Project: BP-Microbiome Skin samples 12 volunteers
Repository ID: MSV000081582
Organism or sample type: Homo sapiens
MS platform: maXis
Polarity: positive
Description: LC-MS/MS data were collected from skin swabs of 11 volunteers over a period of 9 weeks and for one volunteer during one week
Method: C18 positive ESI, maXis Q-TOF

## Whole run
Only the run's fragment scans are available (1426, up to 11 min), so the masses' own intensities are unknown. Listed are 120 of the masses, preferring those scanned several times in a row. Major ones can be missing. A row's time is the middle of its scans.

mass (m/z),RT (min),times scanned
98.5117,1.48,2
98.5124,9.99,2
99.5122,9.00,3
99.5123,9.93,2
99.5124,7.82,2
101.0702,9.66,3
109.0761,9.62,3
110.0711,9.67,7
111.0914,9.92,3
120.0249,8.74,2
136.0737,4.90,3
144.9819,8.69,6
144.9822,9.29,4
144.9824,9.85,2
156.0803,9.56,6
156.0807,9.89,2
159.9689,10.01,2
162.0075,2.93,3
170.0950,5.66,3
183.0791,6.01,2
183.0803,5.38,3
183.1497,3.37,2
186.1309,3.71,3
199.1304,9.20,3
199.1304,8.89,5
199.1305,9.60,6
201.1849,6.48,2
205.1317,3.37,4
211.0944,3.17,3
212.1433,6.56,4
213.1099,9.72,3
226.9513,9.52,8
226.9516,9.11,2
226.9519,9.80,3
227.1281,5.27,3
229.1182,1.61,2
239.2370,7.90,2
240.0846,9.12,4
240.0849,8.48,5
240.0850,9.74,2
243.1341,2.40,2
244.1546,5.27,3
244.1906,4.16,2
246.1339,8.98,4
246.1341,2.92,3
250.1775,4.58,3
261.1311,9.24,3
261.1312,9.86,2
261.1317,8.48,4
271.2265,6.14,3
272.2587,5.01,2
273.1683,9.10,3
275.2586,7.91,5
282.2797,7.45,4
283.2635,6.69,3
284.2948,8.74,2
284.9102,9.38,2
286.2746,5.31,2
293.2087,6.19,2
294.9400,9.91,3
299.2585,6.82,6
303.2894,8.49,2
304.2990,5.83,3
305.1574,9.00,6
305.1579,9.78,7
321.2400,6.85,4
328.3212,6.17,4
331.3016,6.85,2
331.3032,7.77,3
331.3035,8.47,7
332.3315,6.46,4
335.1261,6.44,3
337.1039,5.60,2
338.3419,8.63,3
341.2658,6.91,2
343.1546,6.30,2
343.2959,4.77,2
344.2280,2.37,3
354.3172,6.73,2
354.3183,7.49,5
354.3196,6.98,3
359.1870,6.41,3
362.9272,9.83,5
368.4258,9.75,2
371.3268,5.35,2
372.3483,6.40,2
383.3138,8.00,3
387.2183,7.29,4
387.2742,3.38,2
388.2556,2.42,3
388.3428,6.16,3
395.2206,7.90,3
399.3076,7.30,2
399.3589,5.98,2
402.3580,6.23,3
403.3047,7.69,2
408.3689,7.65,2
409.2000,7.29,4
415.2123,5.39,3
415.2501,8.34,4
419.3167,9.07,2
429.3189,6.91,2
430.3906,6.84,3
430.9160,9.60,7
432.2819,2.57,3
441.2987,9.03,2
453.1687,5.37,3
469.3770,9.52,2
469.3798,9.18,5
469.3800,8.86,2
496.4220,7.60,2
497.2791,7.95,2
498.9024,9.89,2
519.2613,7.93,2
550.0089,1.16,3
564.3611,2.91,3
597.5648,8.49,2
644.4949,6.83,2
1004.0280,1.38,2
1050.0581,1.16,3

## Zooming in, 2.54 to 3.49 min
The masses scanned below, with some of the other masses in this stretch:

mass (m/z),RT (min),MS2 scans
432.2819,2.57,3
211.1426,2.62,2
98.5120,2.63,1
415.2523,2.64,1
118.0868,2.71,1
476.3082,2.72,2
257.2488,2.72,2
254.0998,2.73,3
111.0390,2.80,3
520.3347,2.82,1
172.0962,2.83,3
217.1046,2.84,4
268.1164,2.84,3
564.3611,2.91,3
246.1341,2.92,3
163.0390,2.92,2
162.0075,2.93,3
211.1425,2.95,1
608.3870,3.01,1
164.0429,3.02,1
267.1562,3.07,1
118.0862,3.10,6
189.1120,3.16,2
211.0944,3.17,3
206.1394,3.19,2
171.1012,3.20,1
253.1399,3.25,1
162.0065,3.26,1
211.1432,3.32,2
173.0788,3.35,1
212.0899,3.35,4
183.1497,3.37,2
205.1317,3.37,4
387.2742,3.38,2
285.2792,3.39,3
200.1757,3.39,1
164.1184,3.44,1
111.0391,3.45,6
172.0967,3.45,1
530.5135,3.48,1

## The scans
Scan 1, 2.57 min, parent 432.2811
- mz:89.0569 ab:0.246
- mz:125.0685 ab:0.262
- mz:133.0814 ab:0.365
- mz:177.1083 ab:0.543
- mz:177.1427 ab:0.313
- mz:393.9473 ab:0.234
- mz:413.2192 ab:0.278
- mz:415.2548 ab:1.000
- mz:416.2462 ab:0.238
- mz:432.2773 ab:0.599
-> Ion formula probably C18H42NO10+. Another ion of the same compound would help confirm this. Some main peaks are unassigned, so the spectrum may be mixed.

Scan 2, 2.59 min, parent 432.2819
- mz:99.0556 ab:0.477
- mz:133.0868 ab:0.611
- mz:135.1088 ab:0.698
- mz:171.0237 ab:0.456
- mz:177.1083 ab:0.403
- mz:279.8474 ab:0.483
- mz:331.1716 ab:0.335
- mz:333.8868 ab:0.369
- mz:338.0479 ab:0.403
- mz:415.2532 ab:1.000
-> Ion formula C18H42NO10+; adduct and structure open. This scan alone may not settle the call. Some main peaks are unassigned, so the spectrum may be mixed.

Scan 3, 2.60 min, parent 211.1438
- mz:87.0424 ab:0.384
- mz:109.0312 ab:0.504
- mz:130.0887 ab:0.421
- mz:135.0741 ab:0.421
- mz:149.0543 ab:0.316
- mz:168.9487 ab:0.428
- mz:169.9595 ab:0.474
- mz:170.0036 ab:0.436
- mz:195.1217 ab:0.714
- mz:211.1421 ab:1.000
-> Ion formula probably C11H19N2O2+. This scan alone may not settle the call. Some main peaks are unassigned, so the spectrum may be mixed.

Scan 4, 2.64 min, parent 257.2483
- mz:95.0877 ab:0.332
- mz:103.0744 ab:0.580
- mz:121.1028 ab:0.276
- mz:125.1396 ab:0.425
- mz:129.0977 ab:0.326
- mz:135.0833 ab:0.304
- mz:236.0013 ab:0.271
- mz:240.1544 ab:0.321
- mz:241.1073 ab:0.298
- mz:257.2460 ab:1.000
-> Ion formula probably C16H33O2+. Some main peaks are unassigned, so the spectrum may be mixed.

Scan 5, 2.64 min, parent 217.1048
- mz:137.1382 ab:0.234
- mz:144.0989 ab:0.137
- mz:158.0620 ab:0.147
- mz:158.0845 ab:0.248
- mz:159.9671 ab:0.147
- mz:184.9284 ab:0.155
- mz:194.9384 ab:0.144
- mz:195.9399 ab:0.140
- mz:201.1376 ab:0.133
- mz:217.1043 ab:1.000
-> Ion formula probably C9H14N4NaO+. This scan alone may not settle the call.

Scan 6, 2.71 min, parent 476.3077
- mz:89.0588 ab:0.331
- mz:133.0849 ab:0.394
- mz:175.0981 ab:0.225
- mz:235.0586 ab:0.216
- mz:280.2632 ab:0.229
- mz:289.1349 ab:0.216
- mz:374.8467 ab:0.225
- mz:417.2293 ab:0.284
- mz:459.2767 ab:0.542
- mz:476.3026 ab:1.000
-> Ion formula probably C20H46NO11+.

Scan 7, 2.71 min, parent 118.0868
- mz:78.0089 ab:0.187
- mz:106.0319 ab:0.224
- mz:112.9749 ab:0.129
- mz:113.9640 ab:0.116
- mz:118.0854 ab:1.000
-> Ion formula probably C5H12NO2+. This scan alone may not settle the call.

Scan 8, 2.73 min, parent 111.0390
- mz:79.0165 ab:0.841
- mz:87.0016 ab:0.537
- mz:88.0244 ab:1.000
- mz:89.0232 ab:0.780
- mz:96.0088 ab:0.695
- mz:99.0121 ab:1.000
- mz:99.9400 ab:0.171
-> No formula scored well. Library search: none.

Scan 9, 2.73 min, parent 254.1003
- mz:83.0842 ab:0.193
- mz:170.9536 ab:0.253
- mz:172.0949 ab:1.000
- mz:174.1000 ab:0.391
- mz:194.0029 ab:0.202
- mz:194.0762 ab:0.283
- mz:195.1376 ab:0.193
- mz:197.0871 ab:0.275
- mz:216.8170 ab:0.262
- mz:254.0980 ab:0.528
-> Ion formula probably C10H17NNaO5+. Another ion of the same compound would help confirm this.

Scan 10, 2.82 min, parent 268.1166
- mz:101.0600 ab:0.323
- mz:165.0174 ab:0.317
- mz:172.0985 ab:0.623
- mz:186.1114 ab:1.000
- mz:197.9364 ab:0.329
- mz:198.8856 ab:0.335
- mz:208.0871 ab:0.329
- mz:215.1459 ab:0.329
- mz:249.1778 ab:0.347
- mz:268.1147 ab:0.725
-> Ion formula probably C11H19NNaO5+. Another ion of the same compound would help confirm this.

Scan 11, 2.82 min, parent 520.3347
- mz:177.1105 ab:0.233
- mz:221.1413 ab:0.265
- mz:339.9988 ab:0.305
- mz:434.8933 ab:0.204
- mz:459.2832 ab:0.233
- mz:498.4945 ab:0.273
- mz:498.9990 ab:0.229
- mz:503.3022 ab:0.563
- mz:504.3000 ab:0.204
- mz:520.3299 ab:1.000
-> Ion formula probably C22H50NO12+. Some main peaks are unassigned, so the spectrum may be mixed.

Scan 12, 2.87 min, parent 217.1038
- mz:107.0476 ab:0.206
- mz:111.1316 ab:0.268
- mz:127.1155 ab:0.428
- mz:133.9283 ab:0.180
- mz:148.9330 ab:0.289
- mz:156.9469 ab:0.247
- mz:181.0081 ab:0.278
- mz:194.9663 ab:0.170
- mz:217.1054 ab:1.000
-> Ion formula probably C9H14N4NaO+. This scan alone may not settle the call.

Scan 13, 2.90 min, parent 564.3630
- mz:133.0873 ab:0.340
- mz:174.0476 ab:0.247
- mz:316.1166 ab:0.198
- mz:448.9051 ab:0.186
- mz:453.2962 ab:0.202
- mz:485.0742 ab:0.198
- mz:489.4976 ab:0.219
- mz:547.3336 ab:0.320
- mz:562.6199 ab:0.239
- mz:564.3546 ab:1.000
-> Ion formula probably C24H54NO13+. This scan alone may not settle the call. Some main peaks are unassigned, so the spectrum may be mixed.

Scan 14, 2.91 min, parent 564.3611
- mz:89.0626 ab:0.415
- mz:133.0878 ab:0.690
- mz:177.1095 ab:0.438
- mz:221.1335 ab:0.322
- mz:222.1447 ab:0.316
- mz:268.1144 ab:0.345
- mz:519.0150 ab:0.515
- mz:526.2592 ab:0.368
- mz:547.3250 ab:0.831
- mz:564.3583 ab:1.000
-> Ion formula probably C24H54NO13+.

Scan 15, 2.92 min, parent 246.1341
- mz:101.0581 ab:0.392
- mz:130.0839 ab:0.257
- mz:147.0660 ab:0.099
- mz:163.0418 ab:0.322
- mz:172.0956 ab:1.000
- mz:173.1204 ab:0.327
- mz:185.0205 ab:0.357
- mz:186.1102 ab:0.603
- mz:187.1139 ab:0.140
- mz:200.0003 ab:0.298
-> Ion formula probably C11H20NO5+. This scan alone may not settle the call. Some main peaks are unassigned, so the spectrum may be mixed.

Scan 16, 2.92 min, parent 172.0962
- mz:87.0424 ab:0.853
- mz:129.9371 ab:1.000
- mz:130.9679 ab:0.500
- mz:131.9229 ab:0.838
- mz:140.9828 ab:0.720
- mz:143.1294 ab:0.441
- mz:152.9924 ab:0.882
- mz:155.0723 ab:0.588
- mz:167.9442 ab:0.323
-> Ion formula probably C8H14NO3+. This spectrum alone may not be enough to confirm it. Some main peaks are unassigned, so the spectrum may be mixed.

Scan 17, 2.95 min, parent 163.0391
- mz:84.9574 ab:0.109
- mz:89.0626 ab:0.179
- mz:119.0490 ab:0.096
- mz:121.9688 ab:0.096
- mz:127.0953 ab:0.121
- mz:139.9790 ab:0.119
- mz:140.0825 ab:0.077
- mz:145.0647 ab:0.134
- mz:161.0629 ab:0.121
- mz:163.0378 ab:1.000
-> Ion formula probably C9H7O3+.

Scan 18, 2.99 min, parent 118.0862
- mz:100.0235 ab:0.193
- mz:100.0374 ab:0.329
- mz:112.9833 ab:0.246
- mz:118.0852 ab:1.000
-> Ion formula probably C5H12NO2+.

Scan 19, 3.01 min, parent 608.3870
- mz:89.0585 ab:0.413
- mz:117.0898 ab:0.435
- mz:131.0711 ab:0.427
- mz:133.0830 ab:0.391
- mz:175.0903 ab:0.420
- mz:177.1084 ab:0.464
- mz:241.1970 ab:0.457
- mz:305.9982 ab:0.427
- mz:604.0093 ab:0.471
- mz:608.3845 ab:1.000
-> Ion formula probably C26H58NO14+.

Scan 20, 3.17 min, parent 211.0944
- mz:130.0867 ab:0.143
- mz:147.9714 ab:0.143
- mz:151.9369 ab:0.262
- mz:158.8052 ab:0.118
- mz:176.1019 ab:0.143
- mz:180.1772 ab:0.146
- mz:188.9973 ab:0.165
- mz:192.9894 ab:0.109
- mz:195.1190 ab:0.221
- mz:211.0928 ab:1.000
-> Ion formula probably C9H16NaO4+. Another ion of the same compound would help confirm this. Some main peaks are unassigned, so the spectrum may be mixed.

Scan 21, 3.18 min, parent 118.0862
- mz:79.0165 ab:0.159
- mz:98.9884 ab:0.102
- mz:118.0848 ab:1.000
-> Ion formula probably C5H12NO2+. This scan alone may not settle the call.

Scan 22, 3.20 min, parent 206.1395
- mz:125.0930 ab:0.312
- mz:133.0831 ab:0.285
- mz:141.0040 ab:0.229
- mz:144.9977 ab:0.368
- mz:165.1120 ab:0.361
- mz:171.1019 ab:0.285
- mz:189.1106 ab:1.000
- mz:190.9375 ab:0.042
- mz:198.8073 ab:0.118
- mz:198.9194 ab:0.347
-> Ion formula C9H20NO4+; adduct and structure open.

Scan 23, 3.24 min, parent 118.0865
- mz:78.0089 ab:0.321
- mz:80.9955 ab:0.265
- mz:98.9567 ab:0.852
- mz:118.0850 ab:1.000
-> Ion formula probably C5H12NO2+.

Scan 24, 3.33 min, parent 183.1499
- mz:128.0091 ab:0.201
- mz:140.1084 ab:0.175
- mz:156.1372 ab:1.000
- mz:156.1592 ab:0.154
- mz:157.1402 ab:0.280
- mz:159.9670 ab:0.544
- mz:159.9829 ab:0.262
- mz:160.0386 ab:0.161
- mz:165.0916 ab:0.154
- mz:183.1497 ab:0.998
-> Ion formula C10H19N2O+; adduct and structure open. This scan alone may not settle the call. Some main peaks are unassigned, so the spectrum may be mixed.

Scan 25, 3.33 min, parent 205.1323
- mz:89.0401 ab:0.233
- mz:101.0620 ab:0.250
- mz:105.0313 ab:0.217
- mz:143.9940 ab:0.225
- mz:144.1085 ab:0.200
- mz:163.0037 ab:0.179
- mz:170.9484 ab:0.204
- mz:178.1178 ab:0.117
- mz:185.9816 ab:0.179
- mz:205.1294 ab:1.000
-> Ion formula probably C10H18N2NaO+. This scan alone may not settle the call.

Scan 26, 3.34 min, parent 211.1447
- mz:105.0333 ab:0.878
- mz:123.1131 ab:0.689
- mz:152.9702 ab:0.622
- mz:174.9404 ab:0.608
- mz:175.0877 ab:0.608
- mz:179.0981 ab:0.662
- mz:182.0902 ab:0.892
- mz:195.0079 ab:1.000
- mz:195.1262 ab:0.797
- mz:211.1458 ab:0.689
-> Ion formula probably C11H19N2O2+. This spectrum alone may not be enough to confirm it. Some main peaks are unassigned, so the spectrum may be mixed.

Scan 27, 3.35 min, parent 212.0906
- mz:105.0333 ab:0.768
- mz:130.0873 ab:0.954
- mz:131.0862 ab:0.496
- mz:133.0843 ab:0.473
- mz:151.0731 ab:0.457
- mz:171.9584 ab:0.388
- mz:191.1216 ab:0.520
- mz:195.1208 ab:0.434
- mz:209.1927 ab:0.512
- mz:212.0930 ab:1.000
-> By mass alone: 130.0873 C6H12NO2+. No formula scored well. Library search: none.

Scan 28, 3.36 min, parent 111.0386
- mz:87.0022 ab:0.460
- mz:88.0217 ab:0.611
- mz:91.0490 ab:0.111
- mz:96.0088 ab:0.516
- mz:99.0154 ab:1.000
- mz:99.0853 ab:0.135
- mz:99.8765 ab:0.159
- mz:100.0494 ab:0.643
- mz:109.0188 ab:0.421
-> No formula scored well. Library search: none.

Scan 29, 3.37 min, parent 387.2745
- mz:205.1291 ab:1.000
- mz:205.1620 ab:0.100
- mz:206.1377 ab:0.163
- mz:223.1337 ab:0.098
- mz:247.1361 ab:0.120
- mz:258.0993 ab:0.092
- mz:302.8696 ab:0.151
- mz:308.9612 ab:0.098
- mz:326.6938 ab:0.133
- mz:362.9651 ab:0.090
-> Ion formula C20H36N4NaO2+; adduct and structure open. This scan alone may not settle the call.
Peaks:
205.1291 C10H18N2NaO+ (C10H18N2O lost)

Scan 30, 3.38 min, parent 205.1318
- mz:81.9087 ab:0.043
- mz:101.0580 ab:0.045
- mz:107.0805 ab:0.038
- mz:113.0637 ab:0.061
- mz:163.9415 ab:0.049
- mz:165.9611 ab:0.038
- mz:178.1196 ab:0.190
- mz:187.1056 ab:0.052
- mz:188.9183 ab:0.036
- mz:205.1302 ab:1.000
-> Ion formula probably C10H18N2NaO+. This scan alone may not settle the call.

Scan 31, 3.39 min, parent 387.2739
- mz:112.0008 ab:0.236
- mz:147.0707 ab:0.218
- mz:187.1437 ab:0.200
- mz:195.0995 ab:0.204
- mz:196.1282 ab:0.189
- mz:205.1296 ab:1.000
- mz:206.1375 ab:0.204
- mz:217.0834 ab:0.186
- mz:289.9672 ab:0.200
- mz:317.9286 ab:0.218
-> Ion formula C20H36N4NaO2+; adduct and structure open. This scan alone may not settle the call.
Peaks:
187.1437 C9H19N2O2+
205.1296 C10H18N2NaO+ (C10H18N2O lost)

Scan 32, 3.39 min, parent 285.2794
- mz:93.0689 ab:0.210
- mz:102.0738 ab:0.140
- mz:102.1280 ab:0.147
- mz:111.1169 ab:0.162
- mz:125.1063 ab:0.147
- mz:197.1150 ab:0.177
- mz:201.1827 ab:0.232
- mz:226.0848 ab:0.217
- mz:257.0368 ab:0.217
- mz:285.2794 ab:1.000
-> Ion formula probably C18H37O2+.

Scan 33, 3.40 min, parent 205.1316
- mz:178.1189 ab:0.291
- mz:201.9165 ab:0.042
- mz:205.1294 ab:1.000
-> Ion formula probably C10H18N2NaO+. This scan alone may not settle the call.
Peaks:
178.1189 C9H17NNaO+ (HCN lost)
205.1294 C10H18N2NaO+ (precursor)

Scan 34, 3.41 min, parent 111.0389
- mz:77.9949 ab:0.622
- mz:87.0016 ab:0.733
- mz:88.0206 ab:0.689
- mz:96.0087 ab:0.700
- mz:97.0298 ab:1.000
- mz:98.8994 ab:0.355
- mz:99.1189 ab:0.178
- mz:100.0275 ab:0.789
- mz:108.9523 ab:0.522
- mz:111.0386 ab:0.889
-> No formula scored well. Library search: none.

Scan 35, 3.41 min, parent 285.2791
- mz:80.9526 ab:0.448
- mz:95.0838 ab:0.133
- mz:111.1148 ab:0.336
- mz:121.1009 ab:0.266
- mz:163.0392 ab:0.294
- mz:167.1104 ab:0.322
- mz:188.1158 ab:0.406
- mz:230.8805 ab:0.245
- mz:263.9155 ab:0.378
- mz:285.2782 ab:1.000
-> Ion formula probably C18H37O2+. This scan alone may not settle the call. Some main peaks are unassigned, so the spectrum may be mixed.

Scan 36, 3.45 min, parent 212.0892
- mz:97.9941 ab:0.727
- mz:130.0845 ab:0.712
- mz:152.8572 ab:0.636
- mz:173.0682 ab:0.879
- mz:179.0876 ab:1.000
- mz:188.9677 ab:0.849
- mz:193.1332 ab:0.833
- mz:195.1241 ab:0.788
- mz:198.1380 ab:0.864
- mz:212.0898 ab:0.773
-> Ion formula probably C8H15NNaO4+. Another ion of the same compound would help confirm this. Some main peaks are unassigned, so the spectrum may be mixed.

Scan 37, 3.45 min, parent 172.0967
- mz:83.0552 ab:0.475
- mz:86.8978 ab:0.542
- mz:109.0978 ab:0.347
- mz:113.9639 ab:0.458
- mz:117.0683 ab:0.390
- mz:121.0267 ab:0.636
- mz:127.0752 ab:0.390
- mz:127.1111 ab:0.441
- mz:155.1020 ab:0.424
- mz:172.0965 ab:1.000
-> Ion formula probably C8H14NO3+. Some main peaks are unassigned, so the spectrum may be mixed.

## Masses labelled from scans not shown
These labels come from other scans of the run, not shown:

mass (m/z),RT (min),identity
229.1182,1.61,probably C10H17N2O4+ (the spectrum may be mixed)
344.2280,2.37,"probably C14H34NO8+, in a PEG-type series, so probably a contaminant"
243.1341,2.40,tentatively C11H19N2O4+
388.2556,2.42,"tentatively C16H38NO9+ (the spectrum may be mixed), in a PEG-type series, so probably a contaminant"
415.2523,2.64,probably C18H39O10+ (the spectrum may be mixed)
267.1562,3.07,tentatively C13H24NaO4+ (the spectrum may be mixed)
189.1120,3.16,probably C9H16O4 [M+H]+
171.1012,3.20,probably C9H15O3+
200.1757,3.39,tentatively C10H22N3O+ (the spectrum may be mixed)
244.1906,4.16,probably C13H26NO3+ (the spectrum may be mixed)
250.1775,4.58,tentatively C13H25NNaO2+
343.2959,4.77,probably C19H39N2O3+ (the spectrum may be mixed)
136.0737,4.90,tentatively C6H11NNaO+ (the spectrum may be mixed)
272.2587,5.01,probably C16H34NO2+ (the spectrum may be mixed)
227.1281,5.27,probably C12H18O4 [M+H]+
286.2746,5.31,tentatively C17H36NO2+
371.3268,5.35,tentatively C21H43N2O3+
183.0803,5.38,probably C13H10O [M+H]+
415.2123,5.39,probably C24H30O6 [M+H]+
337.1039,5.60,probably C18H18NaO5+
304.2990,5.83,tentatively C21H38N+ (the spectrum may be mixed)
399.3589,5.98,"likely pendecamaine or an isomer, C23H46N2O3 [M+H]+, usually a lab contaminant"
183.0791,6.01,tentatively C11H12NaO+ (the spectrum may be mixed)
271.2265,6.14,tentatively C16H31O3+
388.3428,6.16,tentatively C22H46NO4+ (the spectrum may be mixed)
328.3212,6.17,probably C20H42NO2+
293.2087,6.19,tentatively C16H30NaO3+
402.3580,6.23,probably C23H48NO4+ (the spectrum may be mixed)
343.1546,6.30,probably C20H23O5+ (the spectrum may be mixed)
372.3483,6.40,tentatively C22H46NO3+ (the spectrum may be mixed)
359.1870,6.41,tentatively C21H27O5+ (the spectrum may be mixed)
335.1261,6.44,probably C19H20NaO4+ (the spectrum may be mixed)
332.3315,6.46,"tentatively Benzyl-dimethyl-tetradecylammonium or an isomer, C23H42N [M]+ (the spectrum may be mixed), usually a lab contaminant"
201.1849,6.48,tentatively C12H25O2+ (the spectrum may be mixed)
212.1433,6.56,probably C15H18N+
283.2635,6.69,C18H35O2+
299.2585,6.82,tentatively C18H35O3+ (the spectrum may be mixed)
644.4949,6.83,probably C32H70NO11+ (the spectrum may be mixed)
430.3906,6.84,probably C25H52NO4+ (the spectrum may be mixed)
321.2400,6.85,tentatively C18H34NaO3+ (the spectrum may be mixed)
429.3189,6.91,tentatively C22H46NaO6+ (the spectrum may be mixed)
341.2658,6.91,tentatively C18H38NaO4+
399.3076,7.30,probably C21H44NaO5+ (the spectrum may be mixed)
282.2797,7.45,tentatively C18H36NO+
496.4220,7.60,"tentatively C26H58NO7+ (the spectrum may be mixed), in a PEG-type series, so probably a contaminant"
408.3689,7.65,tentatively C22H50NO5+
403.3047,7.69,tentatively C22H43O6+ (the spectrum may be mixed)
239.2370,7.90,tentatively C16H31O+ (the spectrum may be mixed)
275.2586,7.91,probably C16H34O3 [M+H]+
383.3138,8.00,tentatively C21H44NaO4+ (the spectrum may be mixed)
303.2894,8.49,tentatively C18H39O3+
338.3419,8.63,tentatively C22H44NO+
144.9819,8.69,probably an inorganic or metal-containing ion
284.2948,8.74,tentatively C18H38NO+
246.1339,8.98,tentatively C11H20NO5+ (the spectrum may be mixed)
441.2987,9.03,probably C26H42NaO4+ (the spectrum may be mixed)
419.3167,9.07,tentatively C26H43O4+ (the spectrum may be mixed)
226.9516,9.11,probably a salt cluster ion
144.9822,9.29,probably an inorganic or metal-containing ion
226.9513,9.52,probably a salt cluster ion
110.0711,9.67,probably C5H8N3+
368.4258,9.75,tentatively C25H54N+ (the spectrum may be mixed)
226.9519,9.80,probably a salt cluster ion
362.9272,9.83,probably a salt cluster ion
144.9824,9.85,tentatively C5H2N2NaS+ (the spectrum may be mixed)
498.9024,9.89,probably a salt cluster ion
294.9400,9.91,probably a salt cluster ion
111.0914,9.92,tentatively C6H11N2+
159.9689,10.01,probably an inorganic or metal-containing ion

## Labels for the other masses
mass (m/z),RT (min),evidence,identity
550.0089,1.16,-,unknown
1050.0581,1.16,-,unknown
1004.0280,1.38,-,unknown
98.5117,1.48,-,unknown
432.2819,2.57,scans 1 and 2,"tentatively C18H42NO10+ (the spectrum may be mixed), in a PEG-type series, so probably a contaminant"
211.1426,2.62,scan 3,tentatively C11H19N2O2+ (the spectrum may be mixed)
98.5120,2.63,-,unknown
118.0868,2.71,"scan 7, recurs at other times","tentatively C5H12NO2+ (perhaps background, or a peak's tail)"
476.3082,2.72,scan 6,"tentatively C20H46NO11+, in a PEG-type series, so probably a contaminant"
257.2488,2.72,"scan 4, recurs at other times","tentatively C16H33O2+ (the spectrum may be mixed) (perhaps background, or a peak's tail)"
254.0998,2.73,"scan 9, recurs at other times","tentatively C10H17NNaO5+ (perhaps background, or a peak's tail)"
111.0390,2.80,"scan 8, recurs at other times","unknown (perhaps background, or a peak's tail)"
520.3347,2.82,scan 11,"tentatively C22H50NO12+ (the spectrum may be mixed), in a PEG-type series, so probably a contaminant"
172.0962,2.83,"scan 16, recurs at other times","tentatively C8H14NO3+ (the spectrum may be mixed) (perhaps background, or a peak's tail)"
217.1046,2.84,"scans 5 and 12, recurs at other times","tentatively C9H14N4NaO+ (perhaps background, or a peak's tail)"
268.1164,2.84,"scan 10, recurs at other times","tentatively C11H19NNaO5+ (perhaps background, or a peak's tail)"
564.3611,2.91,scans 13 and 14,"tentatively C24H54NO13+ (the spectrum may be mixed), in a PEG-type series, so probably a contaminant"
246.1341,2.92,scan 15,tentatively C11H20NO5+ (the spectrum may be mixed)
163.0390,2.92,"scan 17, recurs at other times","tentatively C9H7O3+ (perhaps background, or a peak's tail)"
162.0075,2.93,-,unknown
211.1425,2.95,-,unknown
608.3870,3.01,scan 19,"tentatively C26H58NO14+, in a PEG-type series, so probably a contaminant"
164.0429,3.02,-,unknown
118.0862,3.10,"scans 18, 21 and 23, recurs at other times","tentatively C5H12NO2+ (perhaps background, or a peak's tail)"
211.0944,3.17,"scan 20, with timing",probably [M+Na]+ of the molecule that gives 189.1120 (C9H16O4)
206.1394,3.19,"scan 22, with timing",probably [M+NH4]+ of the molecule that gives 189.1120 (C9H16O4)
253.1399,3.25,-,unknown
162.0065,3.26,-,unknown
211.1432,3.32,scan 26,tentatively C11H19N2O2+ (the spectrum may be mixed)
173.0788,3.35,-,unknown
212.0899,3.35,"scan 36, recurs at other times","tentatively C8H15NNaO4+ (the spectrum may be mixed) (perhaps background, or a peak's tail)"
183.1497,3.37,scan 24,probably C10H19N2O+ (the spectrum may be mixed)
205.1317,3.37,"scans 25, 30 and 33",tentatively C10H18N2NaO+
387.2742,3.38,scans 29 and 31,probably C20H36N4NaO2+
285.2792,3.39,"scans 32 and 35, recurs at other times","tentatively C18H37O2+ (perhaps background, or a peak's tail)"
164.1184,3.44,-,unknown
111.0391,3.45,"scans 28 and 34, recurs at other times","unknown (perhaps background, or a peak's tail)"
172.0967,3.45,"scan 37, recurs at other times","tentatively C8H14NO3+ (the spectrum may be mixed) (perhaps background, or a peak's tail)"
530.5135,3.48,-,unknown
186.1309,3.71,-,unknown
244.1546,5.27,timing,probably [M+NH4]+ of the molecule that gives 227.1281 (C12H18O4)
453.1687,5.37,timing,probably [M+K]+ of the molecule that gives 415.2123 (C24H30O6)
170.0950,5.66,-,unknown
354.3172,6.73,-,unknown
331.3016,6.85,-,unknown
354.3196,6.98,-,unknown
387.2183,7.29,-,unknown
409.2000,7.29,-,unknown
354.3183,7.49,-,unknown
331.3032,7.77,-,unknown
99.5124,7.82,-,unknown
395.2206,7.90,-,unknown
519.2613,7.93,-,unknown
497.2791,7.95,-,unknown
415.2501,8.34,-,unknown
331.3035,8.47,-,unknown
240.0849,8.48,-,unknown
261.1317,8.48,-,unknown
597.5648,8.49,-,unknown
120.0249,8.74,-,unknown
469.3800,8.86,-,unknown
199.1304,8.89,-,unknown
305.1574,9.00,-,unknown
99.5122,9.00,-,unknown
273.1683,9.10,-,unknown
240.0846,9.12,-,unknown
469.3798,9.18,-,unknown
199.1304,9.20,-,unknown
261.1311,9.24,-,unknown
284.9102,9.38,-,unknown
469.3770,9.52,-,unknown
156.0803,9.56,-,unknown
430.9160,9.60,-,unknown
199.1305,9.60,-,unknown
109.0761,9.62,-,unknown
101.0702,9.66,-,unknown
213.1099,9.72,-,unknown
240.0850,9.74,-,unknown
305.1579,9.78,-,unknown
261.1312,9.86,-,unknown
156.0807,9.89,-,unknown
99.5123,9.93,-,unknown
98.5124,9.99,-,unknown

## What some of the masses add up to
- At 3.16 min, 3 masses probably come from one molecule, C9H16O4: 189.1120 [M+H]+, 211.0944 [M+Na]+ and 206.1394 [M+NH4]+.
- At 5.27 min, 2 masses probably come from one molecule, C12H18O4: 227.1281 [M+H]+ and 244.1546 [M+NH4]+.
- At 5.39 min, 2 masses probably come from one molecule, C24H30O6: 415.2123 [M+H]+ and 453.1687 [M+K]+.